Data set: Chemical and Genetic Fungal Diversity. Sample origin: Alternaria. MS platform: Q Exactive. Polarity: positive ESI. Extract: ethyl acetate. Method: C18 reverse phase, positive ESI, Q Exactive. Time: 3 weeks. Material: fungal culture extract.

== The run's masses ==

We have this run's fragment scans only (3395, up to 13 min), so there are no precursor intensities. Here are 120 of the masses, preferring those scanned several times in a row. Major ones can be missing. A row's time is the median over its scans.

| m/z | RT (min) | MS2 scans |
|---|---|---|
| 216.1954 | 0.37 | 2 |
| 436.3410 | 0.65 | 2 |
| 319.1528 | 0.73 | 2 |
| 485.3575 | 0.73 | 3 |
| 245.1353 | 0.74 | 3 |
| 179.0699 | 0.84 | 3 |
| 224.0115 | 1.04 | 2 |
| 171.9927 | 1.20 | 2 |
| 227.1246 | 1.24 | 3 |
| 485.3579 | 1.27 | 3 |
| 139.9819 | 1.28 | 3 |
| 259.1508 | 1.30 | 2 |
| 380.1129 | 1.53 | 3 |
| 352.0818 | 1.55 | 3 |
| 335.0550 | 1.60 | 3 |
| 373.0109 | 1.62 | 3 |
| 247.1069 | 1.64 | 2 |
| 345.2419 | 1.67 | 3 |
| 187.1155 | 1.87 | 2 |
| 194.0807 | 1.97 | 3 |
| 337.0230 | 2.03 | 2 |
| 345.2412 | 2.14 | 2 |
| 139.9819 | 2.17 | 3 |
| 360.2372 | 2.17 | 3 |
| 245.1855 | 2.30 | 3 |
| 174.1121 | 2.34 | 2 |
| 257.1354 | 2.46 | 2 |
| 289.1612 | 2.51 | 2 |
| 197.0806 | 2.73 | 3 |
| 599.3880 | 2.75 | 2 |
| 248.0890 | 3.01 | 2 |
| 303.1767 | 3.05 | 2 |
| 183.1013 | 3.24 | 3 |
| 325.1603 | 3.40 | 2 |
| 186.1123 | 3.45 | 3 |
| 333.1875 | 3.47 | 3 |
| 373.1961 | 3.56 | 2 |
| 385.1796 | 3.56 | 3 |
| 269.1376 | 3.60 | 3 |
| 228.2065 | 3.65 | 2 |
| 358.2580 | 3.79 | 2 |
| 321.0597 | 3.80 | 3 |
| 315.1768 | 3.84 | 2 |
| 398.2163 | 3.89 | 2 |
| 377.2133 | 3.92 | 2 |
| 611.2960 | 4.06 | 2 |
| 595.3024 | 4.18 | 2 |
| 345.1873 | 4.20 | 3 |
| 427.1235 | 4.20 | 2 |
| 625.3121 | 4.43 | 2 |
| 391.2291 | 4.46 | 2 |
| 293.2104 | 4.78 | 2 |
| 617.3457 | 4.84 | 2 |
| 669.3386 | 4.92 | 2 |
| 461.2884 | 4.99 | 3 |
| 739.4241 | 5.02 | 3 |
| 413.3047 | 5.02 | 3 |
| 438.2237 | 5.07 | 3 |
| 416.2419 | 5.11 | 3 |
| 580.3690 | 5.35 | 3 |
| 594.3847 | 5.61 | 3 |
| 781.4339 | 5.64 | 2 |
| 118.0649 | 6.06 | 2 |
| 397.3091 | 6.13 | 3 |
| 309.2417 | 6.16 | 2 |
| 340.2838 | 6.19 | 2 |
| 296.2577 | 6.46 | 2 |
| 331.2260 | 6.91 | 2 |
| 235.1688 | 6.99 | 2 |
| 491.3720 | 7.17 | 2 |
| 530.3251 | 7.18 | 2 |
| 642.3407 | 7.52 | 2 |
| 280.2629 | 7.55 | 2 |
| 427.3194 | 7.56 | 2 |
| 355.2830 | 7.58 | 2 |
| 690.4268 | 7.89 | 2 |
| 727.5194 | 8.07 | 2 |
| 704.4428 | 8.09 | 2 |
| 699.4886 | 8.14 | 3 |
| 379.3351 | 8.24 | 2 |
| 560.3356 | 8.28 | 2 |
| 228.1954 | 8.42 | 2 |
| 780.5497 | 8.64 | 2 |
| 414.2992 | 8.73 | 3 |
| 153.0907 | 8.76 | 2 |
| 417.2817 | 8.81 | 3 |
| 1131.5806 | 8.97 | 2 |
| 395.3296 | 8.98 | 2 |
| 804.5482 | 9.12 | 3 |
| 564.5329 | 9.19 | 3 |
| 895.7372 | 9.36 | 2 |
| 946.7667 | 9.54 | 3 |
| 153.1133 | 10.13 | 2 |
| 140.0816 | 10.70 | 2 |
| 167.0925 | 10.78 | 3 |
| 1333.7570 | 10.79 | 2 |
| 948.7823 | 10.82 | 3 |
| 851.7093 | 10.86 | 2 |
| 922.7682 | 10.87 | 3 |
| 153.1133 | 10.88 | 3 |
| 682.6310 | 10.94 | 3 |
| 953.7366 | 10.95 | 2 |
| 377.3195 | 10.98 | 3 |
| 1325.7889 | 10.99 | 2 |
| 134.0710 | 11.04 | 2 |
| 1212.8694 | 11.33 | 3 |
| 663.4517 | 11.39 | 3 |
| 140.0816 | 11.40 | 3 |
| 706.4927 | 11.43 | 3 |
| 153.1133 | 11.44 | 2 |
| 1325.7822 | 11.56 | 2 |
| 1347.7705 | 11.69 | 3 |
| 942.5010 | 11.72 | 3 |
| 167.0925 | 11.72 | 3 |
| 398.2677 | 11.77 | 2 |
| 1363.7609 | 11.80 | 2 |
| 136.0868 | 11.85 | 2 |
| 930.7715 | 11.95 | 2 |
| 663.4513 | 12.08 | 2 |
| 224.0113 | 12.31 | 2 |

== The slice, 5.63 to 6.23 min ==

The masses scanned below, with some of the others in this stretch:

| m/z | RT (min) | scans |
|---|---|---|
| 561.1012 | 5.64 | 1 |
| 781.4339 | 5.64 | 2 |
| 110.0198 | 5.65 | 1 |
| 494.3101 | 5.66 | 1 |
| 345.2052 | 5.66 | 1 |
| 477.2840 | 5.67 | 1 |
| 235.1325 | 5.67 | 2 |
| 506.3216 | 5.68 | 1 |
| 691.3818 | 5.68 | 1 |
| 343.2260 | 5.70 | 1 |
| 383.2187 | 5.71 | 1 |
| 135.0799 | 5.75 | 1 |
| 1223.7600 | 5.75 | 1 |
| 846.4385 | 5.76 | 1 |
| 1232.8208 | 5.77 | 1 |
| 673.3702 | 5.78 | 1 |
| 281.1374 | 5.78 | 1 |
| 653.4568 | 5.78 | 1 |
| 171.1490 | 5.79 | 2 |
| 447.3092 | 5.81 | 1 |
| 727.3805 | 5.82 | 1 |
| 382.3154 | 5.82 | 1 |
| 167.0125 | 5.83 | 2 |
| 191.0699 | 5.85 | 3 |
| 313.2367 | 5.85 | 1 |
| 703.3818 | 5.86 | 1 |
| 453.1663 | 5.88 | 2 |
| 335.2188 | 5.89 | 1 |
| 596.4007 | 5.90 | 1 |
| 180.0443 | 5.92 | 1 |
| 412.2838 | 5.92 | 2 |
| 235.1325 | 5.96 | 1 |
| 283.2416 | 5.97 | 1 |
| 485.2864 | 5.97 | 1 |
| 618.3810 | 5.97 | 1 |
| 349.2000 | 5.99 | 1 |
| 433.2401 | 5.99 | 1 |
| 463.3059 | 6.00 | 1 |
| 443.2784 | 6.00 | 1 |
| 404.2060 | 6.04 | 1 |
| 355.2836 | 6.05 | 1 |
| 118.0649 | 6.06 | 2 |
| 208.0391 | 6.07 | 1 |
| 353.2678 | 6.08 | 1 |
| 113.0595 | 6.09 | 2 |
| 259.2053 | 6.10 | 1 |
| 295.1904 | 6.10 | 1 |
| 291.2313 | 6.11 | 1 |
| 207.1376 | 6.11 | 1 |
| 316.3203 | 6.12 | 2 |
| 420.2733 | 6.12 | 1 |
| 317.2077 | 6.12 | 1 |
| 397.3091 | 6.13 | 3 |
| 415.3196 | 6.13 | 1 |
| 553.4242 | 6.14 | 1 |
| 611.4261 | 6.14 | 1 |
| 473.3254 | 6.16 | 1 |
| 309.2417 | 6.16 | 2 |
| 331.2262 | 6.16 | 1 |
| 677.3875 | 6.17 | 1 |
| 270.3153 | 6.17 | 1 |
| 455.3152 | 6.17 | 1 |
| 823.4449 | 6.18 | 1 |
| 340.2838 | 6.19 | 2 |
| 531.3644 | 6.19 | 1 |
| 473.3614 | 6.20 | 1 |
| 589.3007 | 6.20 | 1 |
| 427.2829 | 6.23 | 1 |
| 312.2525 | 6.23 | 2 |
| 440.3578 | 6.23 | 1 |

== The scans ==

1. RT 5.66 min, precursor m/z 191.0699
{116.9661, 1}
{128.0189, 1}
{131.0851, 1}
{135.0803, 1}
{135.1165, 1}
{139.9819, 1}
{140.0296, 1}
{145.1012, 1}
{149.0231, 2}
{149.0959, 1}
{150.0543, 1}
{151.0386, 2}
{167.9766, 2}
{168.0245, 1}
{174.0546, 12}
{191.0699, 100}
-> Probably not a sample metabolite as such: calcium adduct ion, CaC5H15N2O3+. Estimated probability 0.74.

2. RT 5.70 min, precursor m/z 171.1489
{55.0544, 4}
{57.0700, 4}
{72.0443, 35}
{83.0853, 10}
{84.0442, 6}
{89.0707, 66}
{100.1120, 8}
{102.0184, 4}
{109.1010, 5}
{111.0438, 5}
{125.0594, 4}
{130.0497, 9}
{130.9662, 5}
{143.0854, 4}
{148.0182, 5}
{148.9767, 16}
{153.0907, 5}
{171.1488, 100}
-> Tentatively 3-Cyclohexyl-1,1-dimethylurea, CN(C)C(=O)NC1CCCCC1 (C9H18N2O, [M+H]+). Estimated probability 0.57.
Structure candidates for C9H18N2O [M+H]+, most likely first: 3-Cyclohexyl-1,1-dimethylurea, CN(C)C(=O)NC1CCCCC1 (0.57); other (0.43)
Assigned peaks: 171.1488 C9H19N2O+ precursor; 109.1010 C8H13+ (loss of CH6N2O); 100.1120 C6H14N+ (loss of C3H5NO); 89.0707 C3H9N2O+ (loss of C6H10); 84.0442 C4H6NO+ (loss of C5H13N); 83.0853 C6H11+ (loss of C3H8N2O); 72.0443 C3H6NO+ (loss of C6H13N); 57.0700 C4H9+ (loss of C5H10N2O); 55.0544 C4H7+ (loss of C5H12N2O)

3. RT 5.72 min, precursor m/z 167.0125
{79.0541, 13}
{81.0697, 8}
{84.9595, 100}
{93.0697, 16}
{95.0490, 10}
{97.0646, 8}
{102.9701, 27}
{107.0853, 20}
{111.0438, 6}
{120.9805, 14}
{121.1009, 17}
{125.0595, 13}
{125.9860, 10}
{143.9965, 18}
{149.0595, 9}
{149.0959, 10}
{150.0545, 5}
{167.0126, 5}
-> Probably not a sample metabolite as such: calcium adduct ion, CaC5H7N2O2+. Estimated probability 0.54.

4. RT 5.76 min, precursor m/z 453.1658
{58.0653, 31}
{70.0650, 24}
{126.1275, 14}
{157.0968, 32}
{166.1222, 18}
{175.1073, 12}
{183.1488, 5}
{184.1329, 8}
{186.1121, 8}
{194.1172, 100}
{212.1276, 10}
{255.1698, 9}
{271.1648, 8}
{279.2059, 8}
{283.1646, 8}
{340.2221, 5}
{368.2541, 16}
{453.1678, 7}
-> Small ions: 166.1222 C10H16NO+, 157.0968 C7H13N2O2+, 126.1275 C8H16N+, 70.0650 C4H8N+, 58.0653 C3H8N+. Possible markers: 70.0650 (proline immonium). Ranked ion formulas (unconfirmed): C19H30N2NaO7S+, score 0.09. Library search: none.

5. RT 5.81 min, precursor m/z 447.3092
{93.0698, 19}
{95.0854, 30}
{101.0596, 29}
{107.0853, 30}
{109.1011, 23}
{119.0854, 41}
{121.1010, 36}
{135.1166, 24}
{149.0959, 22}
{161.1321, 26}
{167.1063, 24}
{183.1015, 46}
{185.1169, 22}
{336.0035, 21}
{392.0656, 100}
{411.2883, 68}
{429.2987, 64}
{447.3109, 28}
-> Composition C27H43O5+; not identified further. Estimated probability 0.98. Class: Steroids and steroid derivatives.
Assigned peaks: 447.3109 C27H43O5+ precursor; 429.2987 C27H41O4+ (loss of H2O); 411.2883 C27H39O3+ (loss of 2 H2O); 185.1169 C10H17O3+; 183.1015 C10H15O3+; 167.1063 C10H15O2+; 161.1321 C12H17+; 149.0959 C10H13O+; 135.1166 C10H15+; 121.1010 C9H13+; 119.0854 C9H11+; 109.1011 C8H13+; 107.0853 C8H11+; 101.0596 C5H9O2+; 95.0854 C7H11+; 93.0698 C7H9+

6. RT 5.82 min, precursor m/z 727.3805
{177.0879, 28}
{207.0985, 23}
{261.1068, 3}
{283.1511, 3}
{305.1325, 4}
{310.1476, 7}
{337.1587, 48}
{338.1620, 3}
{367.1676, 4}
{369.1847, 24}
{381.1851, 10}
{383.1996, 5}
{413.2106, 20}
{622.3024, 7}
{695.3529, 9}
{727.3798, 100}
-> Best ion formula, uncertain: C27H52N12NaO10+. Estimated probability 0.52.
Structure candidates for C27H52N12O10 [M+Na]+, most likely first: COCN(COC)c1nc(N(COC)COC)nc(N(COC)CN(COC)c2nc(N(COC)COC)nc(N(COC)COC)n2)n1 (0.46); other (0.54)
Assigned peaks: 727.3798 C27H52N12NaO10+ precursor; 695.3529 C26H48N12NaO9+ (loss of CH4O); 310.1476 C11H21N5NaO4+

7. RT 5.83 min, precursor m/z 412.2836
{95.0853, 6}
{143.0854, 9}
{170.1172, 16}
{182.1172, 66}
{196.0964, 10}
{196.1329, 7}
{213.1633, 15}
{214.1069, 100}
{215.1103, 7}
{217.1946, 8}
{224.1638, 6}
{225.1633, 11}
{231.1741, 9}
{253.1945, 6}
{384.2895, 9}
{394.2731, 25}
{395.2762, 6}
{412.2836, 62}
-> Composition C26H38NO3+; not identified further. Estimated probability 0.99.
Assigned peaks: 412.2836 C26H38NO3+ precursor; 394.2731 C26H36NO2+ (loss of H2O); 384.2895 C25H38NO2+ (loss of CO); 253.1945 C19H25+ (loss of C7H13NO3); 231.1741 C16H23O+ (loss of C10H15NO2); 225.1633 C17H21+ (loss of C9H17NO3); 224.1638 C13H22NO2+ (loss of C13H16O); 217.1946 C16H25+ (loss of C10H13NO3); 213.1633 C16H21+ (loss of C10H17NO3); 196.1329 C11H18NO2+; 196.0964 C10H14NO3+; 182.1172 C10H16NO2+; 170.1172 C9H16NO2+; 143.0854 C11H11+; 95.0853 C7H11+

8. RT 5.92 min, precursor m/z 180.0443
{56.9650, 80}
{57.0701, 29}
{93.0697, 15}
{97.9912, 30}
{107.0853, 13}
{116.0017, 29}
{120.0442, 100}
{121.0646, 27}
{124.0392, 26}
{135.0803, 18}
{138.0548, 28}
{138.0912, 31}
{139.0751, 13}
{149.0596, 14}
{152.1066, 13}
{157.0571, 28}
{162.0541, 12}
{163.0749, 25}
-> Probably not a sample metabolite as such: calcium adduct ion, CaC6H10N3O+. This scan alone may not settle the call. Estimated probability 0.92.

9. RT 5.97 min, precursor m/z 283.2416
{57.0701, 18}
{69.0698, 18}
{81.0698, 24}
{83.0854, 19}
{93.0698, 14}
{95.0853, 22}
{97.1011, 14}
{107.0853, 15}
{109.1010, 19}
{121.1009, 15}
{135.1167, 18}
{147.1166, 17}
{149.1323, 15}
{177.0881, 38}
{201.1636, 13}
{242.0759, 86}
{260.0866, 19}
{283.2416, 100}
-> Best ion formula, uncertain: C21H31+. Estimated probability 0.59.
Assigned peaks: 283.2416 C21H31+ precursor; 201.1636 C15H21+ (loss of C6H10); 149.1323 C11H17+ (loss of C10H14); 147.1166 C11H15+ (loss of C10H16); 135.1167 C10H15+ (loss of C11H16); 121.1009 C9H13+ (loss of C12H18); 109.1010 C8H13+ (loss of C13H18); 107.0853 C8H11+ (loss of C13H20); 97.1011 C7H13+ (loss of C14H18); 95.0853 C7H11+ (loss of C14H20); 93.0698 C7H9+ (loss of C14H22); 83.0854 C6H11+; 81.0698 C6H9+; 69.0698 C5H9+; 57.0701 C4H9+

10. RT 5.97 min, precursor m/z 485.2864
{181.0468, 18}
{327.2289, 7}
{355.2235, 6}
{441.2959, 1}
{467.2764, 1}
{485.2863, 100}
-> Best ion formula, uncertain: C27H42NaO6+. This scan alone may not settle the call. Estimated probability 0.79.
Assigned peaks: 485.2863 C27H42NaO6+ precursor; 467.2764 C27H40NaO5+ (loss of H2O); 441.2959 C26H42NaO4+ (loss of CO2); 355.2235 C21H32NaO3+ (loss of C6H10O3); 327.2289 C20H32NaO2+ (loss of C7H10O4); 181.0468 C7H10NaO4+

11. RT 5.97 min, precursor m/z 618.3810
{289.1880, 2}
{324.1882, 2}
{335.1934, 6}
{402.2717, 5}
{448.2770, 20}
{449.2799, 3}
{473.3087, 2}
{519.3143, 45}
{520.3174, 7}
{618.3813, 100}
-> Ion C30H53N5NaO7+, likely [M+Na]+ of C30H53N5O7; structure open. Estimated probability 0.79. Class: Peptidomimetics.
Structure candidates for C30H53N5O7 [M+Na]+, most likely first: Isariin B, CCCCCCC1CC(=O)NCC(=O)NC(C(C)C)C(=O)NC(CC(C)C)C(=O)NC(C)C(=O)NC(C(C)C)C(=O)O1 (0.18); CCCCC(C)C1CC(=O)NCC(=O)NC(C(C)C)C(=O)NC(CC(C)C)C(=O)NC(C)C(=O)NC(C(C)C)C(=O)O1 (0.10); other (0.72)
Assigned peaks: 618.3813 C30H53N5NaO7+ precursor; 519.3143 C25H44N4NaO6+ (loss of C5H9NO); 473.3087 C24H42N4NaO4+ (loss of C6H11NO3); 335.1934 C16H28N2NaO4+; 289.1880 C15H26N2NaO2+

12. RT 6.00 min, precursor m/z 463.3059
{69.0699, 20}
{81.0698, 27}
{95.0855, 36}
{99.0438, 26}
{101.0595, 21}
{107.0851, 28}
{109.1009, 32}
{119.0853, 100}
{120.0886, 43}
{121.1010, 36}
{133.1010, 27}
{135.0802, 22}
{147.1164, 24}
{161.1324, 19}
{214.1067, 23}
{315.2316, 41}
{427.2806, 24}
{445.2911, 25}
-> Small ions: 161.1324 C12H17+, 147.1164 C11H15+, 135.0802 C9H11O+, 133.1010 C10H13+, 121.1010 C9H13+, 119.0853 C9H11+, 109.1009 C8H13+, 107.0851 C8H11+, 101.0595 C5H9O2+, 99.0438 C5H7O2+, 95.0855 C7H11+, 81.0698 C6H9+, 69.0699 C5H9+. Ranked ion formulas (unconfirmed): C28H39N4O2+, score 0.43. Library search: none.

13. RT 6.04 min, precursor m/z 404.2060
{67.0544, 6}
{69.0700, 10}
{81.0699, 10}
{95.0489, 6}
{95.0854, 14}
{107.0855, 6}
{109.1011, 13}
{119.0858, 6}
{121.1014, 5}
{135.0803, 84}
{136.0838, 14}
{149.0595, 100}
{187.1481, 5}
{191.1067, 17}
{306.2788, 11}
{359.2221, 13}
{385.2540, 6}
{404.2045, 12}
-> Ion C22H30NO6+, likely [M+NH4]+ of C22H26O6; structure open. Estimated probability 0.87.
Assigned peaks: 404.2045 C22H30NO6+ precursor; 191.1067 C12H15O2+; 187.1481 C14H19+; 149.0595 C9H9O2+; 135.0803 C9H11O+; 121.1014 C9H13+; 119.0858 C9H11+; 109.1011 C8H13+; 107.0855 C8H11+; 95.0854 C7H11+; 95.0489 C6H7O+; 81.0699 C6H9+; 69.0700 C5H9+; 67.0544 C5H7+

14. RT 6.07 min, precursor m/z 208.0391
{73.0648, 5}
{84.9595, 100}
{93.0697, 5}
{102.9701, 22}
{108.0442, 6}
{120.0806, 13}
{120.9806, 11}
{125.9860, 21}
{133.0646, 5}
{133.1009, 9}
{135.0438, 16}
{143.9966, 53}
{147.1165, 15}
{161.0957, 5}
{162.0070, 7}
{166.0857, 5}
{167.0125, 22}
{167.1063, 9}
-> Probably not a sample metabolite as such: calcium adduct ion, CaC7H10N3O2+. This scan alone may not settle the call. Estimated probability 0.79.

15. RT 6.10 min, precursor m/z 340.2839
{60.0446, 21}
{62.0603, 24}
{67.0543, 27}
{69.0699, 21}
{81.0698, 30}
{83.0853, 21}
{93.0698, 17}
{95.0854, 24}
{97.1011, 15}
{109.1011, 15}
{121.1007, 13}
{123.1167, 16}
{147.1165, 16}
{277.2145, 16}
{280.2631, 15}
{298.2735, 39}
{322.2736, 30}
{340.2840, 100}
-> Tentatively the lipid NAE 18:2;O (C20H37NO3, [M+H]+). Estimated probability 0.55.
Assigned peaks: 340.2840 C20H38NO3+ precursor; 322.2736 C20H36NO2+ (loss of H2O); 298.2735 C18H36NO2+ (loss of C2H2O); 280.2631 C18H34NO+ (loss of C2H4O2); 147.1165 C11H15+; 123.1167 C9H15+; 121.1007 C9H13+; 109.1011 C8H13+; 97.1011 C7H13+; 95.0854 C7H11+; 93.0698 C7H9+; 83.0853 C6H11+; 81.0698 C6H9+; 69.0699 C5H9+; 67.0543 C5H7+; 62.0603 C2H8NO+; 60.0446 C2H6NO+

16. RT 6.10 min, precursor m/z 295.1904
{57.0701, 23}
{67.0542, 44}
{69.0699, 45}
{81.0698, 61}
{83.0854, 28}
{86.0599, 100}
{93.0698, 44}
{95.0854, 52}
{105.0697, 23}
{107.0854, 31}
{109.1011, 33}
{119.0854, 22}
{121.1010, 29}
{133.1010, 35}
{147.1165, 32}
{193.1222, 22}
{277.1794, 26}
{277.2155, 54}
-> Composition C17H27O4+; not identified further. This scan alone may not settle the call. Estimated probability 0.95.
Assigned peaks: 277.1794 C17H25O3+ (loss of H2O); 193.1222 C12H17O2+ (loss of C5H10O2); 147.1165 C11H15+ (loss of C6H12O4); 133.1010 C10H13+ (loss of C7H14O4); 121.1010 C9H13+ (loss of C8H14O4); 119.0854 C9H11+ (loss of C8H16O4); 109.1011 C8H13+ (loss of C9H14O4); 107.0854 C8H11+ (loss of C9H16O4); 105.0697 C8H9+ (loss of C9H18O4); 95.0854 C7H11+; 93.0698 C7H9+; 83.0854 C6H11+; 81.0698 C6H9+; 69.0699 C5H9+; 67.0542 C5H7+; 57.0701 C4H9+

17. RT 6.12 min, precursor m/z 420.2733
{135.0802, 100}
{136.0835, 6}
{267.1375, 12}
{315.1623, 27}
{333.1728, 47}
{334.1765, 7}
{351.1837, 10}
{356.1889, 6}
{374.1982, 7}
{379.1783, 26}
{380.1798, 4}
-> Ion C24H38NO5+, likely [M+NH4]+ of C24H34O5; structure open.

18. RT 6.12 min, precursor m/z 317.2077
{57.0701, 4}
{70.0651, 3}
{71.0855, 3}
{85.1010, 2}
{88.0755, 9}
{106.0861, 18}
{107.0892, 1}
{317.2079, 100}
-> Small ions: 106.0861 C4H12NO2+, 88.0755 C4H10NO+, 85.1010 C6H13+, 71.0855 C5H11+, 70.0651 C4H8N+, 57.0701 C4H9+. No confident formula. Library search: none.

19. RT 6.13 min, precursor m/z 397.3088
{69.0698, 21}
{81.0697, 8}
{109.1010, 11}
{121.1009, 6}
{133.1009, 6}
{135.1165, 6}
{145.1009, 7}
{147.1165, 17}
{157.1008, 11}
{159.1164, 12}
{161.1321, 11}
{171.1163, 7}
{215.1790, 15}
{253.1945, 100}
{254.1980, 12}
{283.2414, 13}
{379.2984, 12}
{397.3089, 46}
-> Composition C27H41O2+; not identified further. Estimated probability 1.00.
Assigned peaks: 397.3089 C27H41O2+ precursor; 379.2984 C27H39O+ (loss of H2O); 283.2414 C21H31+ (loss of C6H10O2); 253.1945 C19H25+ (loss of C8H16O2); 215.1790 C16H23+ (loss of C11H18O2); 171.1163 C13H15+; 161.1321 C12H17+; 159.1164 C12H15+; 157.1008 C12H13+; 147.1165 C11H15+; 145.1009 C11H13+; 135.1165 C10H15+; 133.1009 C10H13+; 121.1009 C9H13+; 109.1010 C8H13+; 81.0697 C6H9+; 69.0698 C5H9+

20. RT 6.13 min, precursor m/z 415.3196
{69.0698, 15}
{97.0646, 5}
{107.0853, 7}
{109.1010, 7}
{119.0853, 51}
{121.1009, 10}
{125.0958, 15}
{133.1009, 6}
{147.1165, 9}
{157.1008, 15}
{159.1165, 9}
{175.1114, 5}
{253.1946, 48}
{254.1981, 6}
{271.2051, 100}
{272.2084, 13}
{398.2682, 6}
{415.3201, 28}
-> Level 3: C27H42O3 | [M+H]+ | diosgenin or isomer | CC1CCC2(OC1)OC1CC3C4CC=C5CC(O)CCC5(C)C4CCC3(C)C1C2C. (Prenol lipids).
Assigned peaks: 415.3201 C27H43O3+ precursor; 271.2051 C19H27O+ (loss of C8H16O2); 253.1946 C19H25+ (loss of C8H18O3); 175.1114 C12H15O+; 159.1165 C12H15+; 157.1008 C12H13+; 147.1165 C11H15+; 133.1009 C10H13+; 125.0958 C8H13O+; 121.1009 C9H13+; 119.0853 C9H11+; 109.1010 C8H13+; 107.0853 C8H11+

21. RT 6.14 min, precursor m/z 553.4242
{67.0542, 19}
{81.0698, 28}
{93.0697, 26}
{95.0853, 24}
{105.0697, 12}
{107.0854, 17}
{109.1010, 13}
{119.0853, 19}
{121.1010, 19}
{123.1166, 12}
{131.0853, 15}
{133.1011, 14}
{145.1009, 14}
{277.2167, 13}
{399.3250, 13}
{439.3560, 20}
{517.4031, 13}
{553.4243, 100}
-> Best ion formula, uncertain: C36H57O4+. Estimated probability 0.52.
Assigned peaks: 553.4243 C36H57O4+ precursor; 517.4031 C36H53O2+ (loss of 2 H2O); 439.3560 C30H47O2+ (loss of C6H10O2); 399.3250 C27H43O2+ (loss of C9H14O2); 145.1009 C11H13+; 133.1011 C10H13+; 131.0853 C10H11+; 123.1166 C9H15+; 121.1010 C9H13+; 119.0853 C9H11+; 109.1010 C8H13+; 107.0854 C8H11+; 105.0697 C8H9+; 95.0853 C7H11+; 93.0697 C7H9+; 81.0698 C6H9+; 67.0542 C5H7+

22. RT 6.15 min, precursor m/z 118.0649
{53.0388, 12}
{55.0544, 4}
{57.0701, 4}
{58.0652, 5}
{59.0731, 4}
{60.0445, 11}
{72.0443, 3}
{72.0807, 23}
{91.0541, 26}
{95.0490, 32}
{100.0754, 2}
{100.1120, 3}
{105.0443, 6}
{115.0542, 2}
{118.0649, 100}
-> Best ion formula, uncertain: C8H8N+.

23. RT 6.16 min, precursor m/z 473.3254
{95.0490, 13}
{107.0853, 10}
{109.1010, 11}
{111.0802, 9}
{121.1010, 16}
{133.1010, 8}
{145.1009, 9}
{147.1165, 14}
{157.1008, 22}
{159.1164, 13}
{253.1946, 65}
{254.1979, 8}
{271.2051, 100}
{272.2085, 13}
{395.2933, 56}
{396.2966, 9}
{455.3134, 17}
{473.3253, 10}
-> Composition C29H45O5+; not identified further. Estimated probability 0.99.
Assigned peaks: 473.3253 C29H45O5+ precursor; 455.3134 C29H43O4+ (loss of H2O); 395.2933 C27H39O2+ (loss of C2H6O3); 271.2051 C19H27O+; 253.1946 C19H25+; 159.1164 C12H15+; 157.1008 C12H13+; 147.1165 C11H15+; 145.1009 C11H13+; 133.1010 C10H13+; 121.1010 C9H13+; 111.0802 C7H11O+; 109.1010 C8H13+; 107.0853 C8H11+; 95.0490 C6H7O+

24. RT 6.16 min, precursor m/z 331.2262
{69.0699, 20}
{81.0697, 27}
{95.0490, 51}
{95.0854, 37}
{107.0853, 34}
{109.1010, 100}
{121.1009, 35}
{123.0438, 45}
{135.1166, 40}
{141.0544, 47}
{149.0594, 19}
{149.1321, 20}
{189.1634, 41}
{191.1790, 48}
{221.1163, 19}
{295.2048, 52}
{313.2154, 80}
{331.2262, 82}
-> Composition C21H31O3+; not identified further. Estimated probability 1.00. Class: Prenol lipids.
Assigned peaks: 331.2262 C21H31O3+ precursor; 313.2154 C21H29O2+ (loss of H2O); 295.2048 C21H27O+ (loss of 2 H2O); 221.1163 C13H17O3+ (loss of C8H14); 191.1790 C14H23+ (loss of C7H8O3); 189.1634 C14H21+ (loss of C7H10O3); 149.1321 C11H17+ (loss of C10H14O3); 149.0594 C9H9O2+ (loss of C12H22O); 141.0544 C7H9O3+ (loss of C14H22); 135.1166 C10H15+ (loss of C11H16O3); 123.0438 C7H7O2+; 121.1009 C9H13+; 109.1010 C8H13+; 107.0853 C8H11+; 95.0854 C7H11+; 95.0490 C6H7O+; 81.0697 C6H9+; 69.0699 C5H9+

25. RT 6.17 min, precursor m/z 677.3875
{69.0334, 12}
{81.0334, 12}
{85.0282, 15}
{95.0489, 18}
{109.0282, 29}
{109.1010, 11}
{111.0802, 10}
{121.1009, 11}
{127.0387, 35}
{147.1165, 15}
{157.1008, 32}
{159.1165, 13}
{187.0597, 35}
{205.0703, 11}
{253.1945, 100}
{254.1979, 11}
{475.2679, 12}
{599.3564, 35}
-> Level 4: C37H56O11 | [M+H]+.
Assigned peaks: 599.3564 C35H51O8+ (loss of C2H6O3); 475.2679 C27H39O7+; 253.1945 C19H25+; 205.0703 C8H13O6+; 187.0597 C8H11O5+; 159.1165 C12H15+; 157.1008 C12H13+; 147.1165 C11H15+; 127.0387 C6H7O3+; 121.1009 C9H13+; 111.0802 C7H11O+; 109.1010 C8H13+; 109.0282 C6H5O2+; 95.0489 C6H7O+; 85.0282 C4H5O2+; 81.0334 C5H5O+; 69.0334 C4H5O+

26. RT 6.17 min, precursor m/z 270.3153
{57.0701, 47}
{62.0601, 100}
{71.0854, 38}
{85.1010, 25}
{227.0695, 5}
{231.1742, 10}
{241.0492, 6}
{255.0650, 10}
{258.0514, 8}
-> Composition C18H40N+; not identified further. Estimated probability 0.99. Class: Organonitrogen compounds.
Assigned peaks: 85.1010 C6H13+ (loss of C12H27N); 71.0854 C5H11+ (loss of C13H29N); 57.0701 C4H9+

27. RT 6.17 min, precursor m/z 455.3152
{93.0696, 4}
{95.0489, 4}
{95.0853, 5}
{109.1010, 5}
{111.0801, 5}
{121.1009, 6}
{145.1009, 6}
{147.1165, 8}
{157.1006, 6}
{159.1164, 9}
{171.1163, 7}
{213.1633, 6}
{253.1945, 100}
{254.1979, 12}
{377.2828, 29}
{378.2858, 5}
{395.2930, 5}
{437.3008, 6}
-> Composition C29H43O4+; not identified further. Estimated probability 0.99.
Assigned peaks: 395.2930 C27H39O2+ (loss of C2H4O2); 377.2828 C27H37O+ (loss of C2H6O3); 253.1945 C19H25+; 213.1633 C16H21+; 171.1163 C13H15+; 159.1164 C12H15+; 157.1006 C12H13+; 147.1165 C11H15+; 145.1009 C11H13+; 121.1009 C9H13+; 111.0801 C7H11O+; 109.1010 C8H13+; 95.0853 C7H11+; 95.0489 C6H7O+; 93.0696 C7H9+

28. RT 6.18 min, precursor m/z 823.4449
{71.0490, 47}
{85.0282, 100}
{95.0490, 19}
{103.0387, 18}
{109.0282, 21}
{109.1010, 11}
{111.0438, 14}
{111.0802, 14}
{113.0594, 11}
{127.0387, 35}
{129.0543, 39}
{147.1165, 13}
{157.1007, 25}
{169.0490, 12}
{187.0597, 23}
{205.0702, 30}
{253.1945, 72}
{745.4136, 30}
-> Ion C43H67O15+, likely [M+H]+ of C43H66O15; structure open. Estimated probability 0.96. Class: Steroids and steroid derivatives.
Assigned peaks: 745.4136 C41H61O12+ (loss of C2H6O3); 253.1945 C19H25+; 205.0702 C8H13O6+; 187.0597 C8H11O5+; 169.0490 C8H9O4+; 157.1007 C12H13+; 147.1165 C11H15+; 129.0543 C6H9O3+; 127.0387 C6H7O3+; 113.0594 C6H9O2+; 111.0802 C7H11O+; 111.0438 C6H7O2+; 109.1010 C8H13+; 109.0282 C6H5O2+; 103.0387 C4H7O3+; 95.0490 C6H7O+; 85.0282 C4H5O2+; 71.0490 C4H7O+

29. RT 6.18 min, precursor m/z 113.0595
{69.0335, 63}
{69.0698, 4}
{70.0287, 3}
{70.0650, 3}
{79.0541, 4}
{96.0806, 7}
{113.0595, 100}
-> Tentatively (Hydroxyethyl)methacrylate, C=C(C)C(=O)OCCO (C6H10O3, [M+H-H2O]+). Estimated probability 0.67.
Structure candidates for C6H10O3 [M+H-H2O]+, most likely first: (Hydroxyethyl)methacrylate, C=C(C)C(=O)OCCO (0.67); other (0.33)
Assigned peaks: 113.0595 C6H9O2+ precursor; 69.0698 C5H9+ (loss of CO2); 69.0335 C4H5O+ (loss of C2H4O)

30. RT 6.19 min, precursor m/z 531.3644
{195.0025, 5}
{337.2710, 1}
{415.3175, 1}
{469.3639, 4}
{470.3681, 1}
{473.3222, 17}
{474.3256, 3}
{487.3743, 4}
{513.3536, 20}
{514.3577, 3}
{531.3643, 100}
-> Ion C30H52NaO6+, likely [M+Na]+ of C30H52O6; structure open. Estimated probability 0.99.
Structure candidates for C30H52O6 [M+Na]+, most likely first: Levantilide A, CCC(O)CCCC1OC(=O)C=CC=CCC(O)CC(O)C(C)C(O)C(C)CC(C)=CC(C)CC1C (0.16); CC1CCC(=O)C(C)(CCC(O)C(C)(C)O)C1CCC1(C)C(C)CCC2OC3(O)CCC21OC3(C)C (0.04); other (0.80)
Assigned peaks: 531.3643 C30H52NaO6+ precursor; 513.3536 C30H50NaO5+ (loss of H2O); 487.3743 C29H52NaO4+ (loss of CO2); 473.3222 C27H46NaO5+ (loss of C3H6O); 469.3639 C29H50NaO3+ (loss of CH2O3); 415.3175 C25H44NaO3+ (loss of C5H8O3); 337.2710 C19H38NaO3+ (loss of C11H14O3)

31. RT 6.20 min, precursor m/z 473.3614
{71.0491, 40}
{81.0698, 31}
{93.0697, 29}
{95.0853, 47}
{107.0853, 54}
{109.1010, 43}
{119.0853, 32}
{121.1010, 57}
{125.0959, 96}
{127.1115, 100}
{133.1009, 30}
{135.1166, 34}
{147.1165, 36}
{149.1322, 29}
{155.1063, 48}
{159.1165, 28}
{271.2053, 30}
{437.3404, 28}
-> Composition C30H49O4+; not identified further. Estimated probability 1.00.
Assigned peaks: 437.3404 C30H45O2+ (loss of 2 H2O); 271.2053 C19H27O+; 159.1165 C12H15+; 155.1063 C9H15O2+; 149.1322 C11H17+; 147.1165 C11H15+; 135.1166 C10H15+; 133.1009 C10H13+; 127.1115 C8H15O+; 125.0959 C8H13O+; 121.1010 C9H13+; 119.0853 C9H11+; 109.1010 C8H13+; 107.0853 C8H11+; 95.0853 C7H11+; 93.0697 C7H9+; 81.0698 C6H9+; 71.0491 C4H7O+

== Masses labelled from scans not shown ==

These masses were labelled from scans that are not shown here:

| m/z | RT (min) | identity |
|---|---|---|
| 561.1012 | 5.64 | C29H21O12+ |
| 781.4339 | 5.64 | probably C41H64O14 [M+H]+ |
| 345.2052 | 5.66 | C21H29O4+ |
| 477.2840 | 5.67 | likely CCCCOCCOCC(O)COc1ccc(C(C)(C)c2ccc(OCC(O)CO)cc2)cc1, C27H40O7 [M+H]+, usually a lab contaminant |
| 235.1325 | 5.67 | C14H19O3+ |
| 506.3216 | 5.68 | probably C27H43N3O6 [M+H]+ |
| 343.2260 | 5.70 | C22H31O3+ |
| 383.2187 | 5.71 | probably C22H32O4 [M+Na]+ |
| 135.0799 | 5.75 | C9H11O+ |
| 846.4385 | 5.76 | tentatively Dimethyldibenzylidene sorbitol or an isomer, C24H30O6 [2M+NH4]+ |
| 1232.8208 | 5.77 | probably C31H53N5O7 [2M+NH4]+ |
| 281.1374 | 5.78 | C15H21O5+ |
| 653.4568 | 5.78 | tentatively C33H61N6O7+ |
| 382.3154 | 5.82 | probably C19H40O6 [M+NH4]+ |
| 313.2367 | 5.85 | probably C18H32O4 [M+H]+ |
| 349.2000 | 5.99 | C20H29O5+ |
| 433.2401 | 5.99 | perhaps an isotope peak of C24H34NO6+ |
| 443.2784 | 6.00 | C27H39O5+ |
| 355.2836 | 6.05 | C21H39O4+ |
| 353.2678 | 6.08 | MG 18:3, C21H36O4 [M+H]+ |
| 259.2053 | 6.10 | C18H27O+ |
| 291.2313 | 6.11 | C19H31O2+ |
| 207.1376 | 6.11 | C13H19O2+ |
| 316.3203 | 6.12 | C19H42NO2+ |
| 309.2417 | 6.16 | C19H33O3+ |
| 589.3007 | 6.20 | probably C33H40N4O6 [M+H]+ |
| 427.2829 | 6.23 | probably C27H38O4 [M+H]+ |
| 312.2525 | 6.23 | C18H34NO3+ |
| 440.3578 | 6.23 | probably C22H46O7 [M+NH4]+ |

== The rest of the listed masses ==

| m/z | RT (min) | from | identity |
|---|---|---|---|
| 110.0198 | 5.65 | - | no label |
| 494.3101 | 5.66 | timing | probably [M+NH4]+ of the molecule that gives 477.2840 (C27H40O7), usually a lab contaminant |
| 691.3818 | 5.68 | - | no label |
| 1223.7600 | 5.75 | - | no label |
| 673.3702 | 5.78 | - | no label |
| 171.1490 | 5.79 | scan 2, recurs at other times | tentatively 3-Cyclohexyl-1,1-dimethylurea, C9H18N2O [M+H]+ (perhaps background, or a peak's tail) |
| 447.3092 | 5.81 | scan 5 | C27H43O5+ |
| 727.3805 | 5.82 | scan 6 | tentatively C27H52N12NaO10+ |
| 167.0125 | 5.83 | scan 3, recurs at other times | probably a calcium adduct ion (perhaps background, or a peak's tail) |
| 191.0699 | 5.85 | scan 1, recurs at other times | probably a calcium adduct ion (perhaps background, or a peak's tail) |
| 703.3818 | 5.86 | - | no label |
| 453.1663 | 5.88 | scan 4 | no label |
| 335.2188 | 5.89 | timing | probably [M+Na]+ of the molecule that gives 313.2367 (C18H32O4) |
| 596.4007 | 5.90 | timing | probably [M+H]+ of the molecule that gives 618.3810 (C30H53N5O7) |
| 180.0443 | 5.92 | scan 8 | probably a calcium adduct ion |
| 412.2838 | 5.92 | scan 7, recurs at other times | C26H38NO3+ (perhaps background, or a peak's tail) |
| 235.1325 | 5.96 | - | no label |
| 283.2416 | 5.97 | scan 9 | tentatively C21H31+ |
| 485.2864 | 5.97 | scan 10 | tentatively C27H42NaO6+ |
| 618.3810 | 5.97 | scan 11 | probably C30H53N5O7 [M+Na]+ |
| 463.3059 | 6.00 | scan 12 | no label |
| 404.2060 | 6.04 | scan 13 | probably C22H26O6 [M+NH4]+ |
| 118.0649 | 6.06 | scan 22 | tentatively C8H8N+ |
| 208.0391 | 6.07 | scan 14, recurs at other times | probably a calcium adduct ion (perhaps background, or a peak's tail) |
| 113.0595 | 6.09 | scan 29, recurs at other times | tentatively (Hydroxyethyl)methacrylate, C6H10O3 [M+H-H2O]+, usually a lab contaminant (perhaps background, or a peak's tail) |
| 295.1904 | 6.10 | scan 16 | probably C17H27O4+ |
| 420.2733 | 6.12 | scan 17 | probably C24H34O5 [M+NH4]+ |
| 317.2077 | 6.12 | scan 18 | no label |
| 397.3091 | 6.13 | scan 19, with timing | probably [M+H-H2O]+ of the molecule that gives 415.3196 (tentatively diosgenin or an isomer) |
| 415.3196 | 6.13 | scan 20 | tentatively diosgenin or an isomer, C27H42O3 [M+H]+ |
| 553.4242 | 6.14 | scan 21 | tentatively C36H57O4+ |
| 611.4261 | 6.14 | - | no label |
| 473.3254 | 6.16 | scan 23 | C29H45O5+ |
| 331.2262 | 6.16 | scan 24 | C21H31O3+ |
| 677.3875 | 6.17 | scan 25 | probably C37H56O11 [M+H]+ |
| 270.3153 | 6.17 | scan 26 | C18H40N+ |
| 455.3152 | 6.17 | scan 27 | C29H43O4+ |
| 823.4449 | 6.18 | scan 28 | probably C43H66O15 [M+H]+ |
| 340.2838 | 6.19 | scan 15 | tentatively NAE 18:2;O, C20H37NO3 [M+H]+ |
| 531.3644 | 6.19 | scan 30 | probably C30H52O6 [M+Na]+ |
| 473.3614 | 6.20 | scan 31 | C30H49O4+ |

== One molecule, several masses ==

- At 5.67 min, 2 masses probably come from one molecule, likely CCCCOCCOCC(O)COc1ccc(C(C)(C)c2ccc(OCC(O)CO)cc2)cc1 (C27H40O7), usually a lab contaminant: 477.2840 [M+H]+ and 494.3101 [M+NH4]+.
- At 5.85 min, 2 masses probably come from one molecule, C18H32O4: 313.2367 [M+H]+ and 335.2188 [M+Na]+.
- At 5.97 min, 2 masses probably come from one molecule, C30H53N5O7: 618.3810 [M+Na]+ and 596.4007 [M+H]+.
- At 6.13 min, 2 masses probably come from one molecule, tentatively diosgenin or an isomer (C27H42O3): 415.3196 [M+H]+ and 397.3091 [M+H-H2O]+.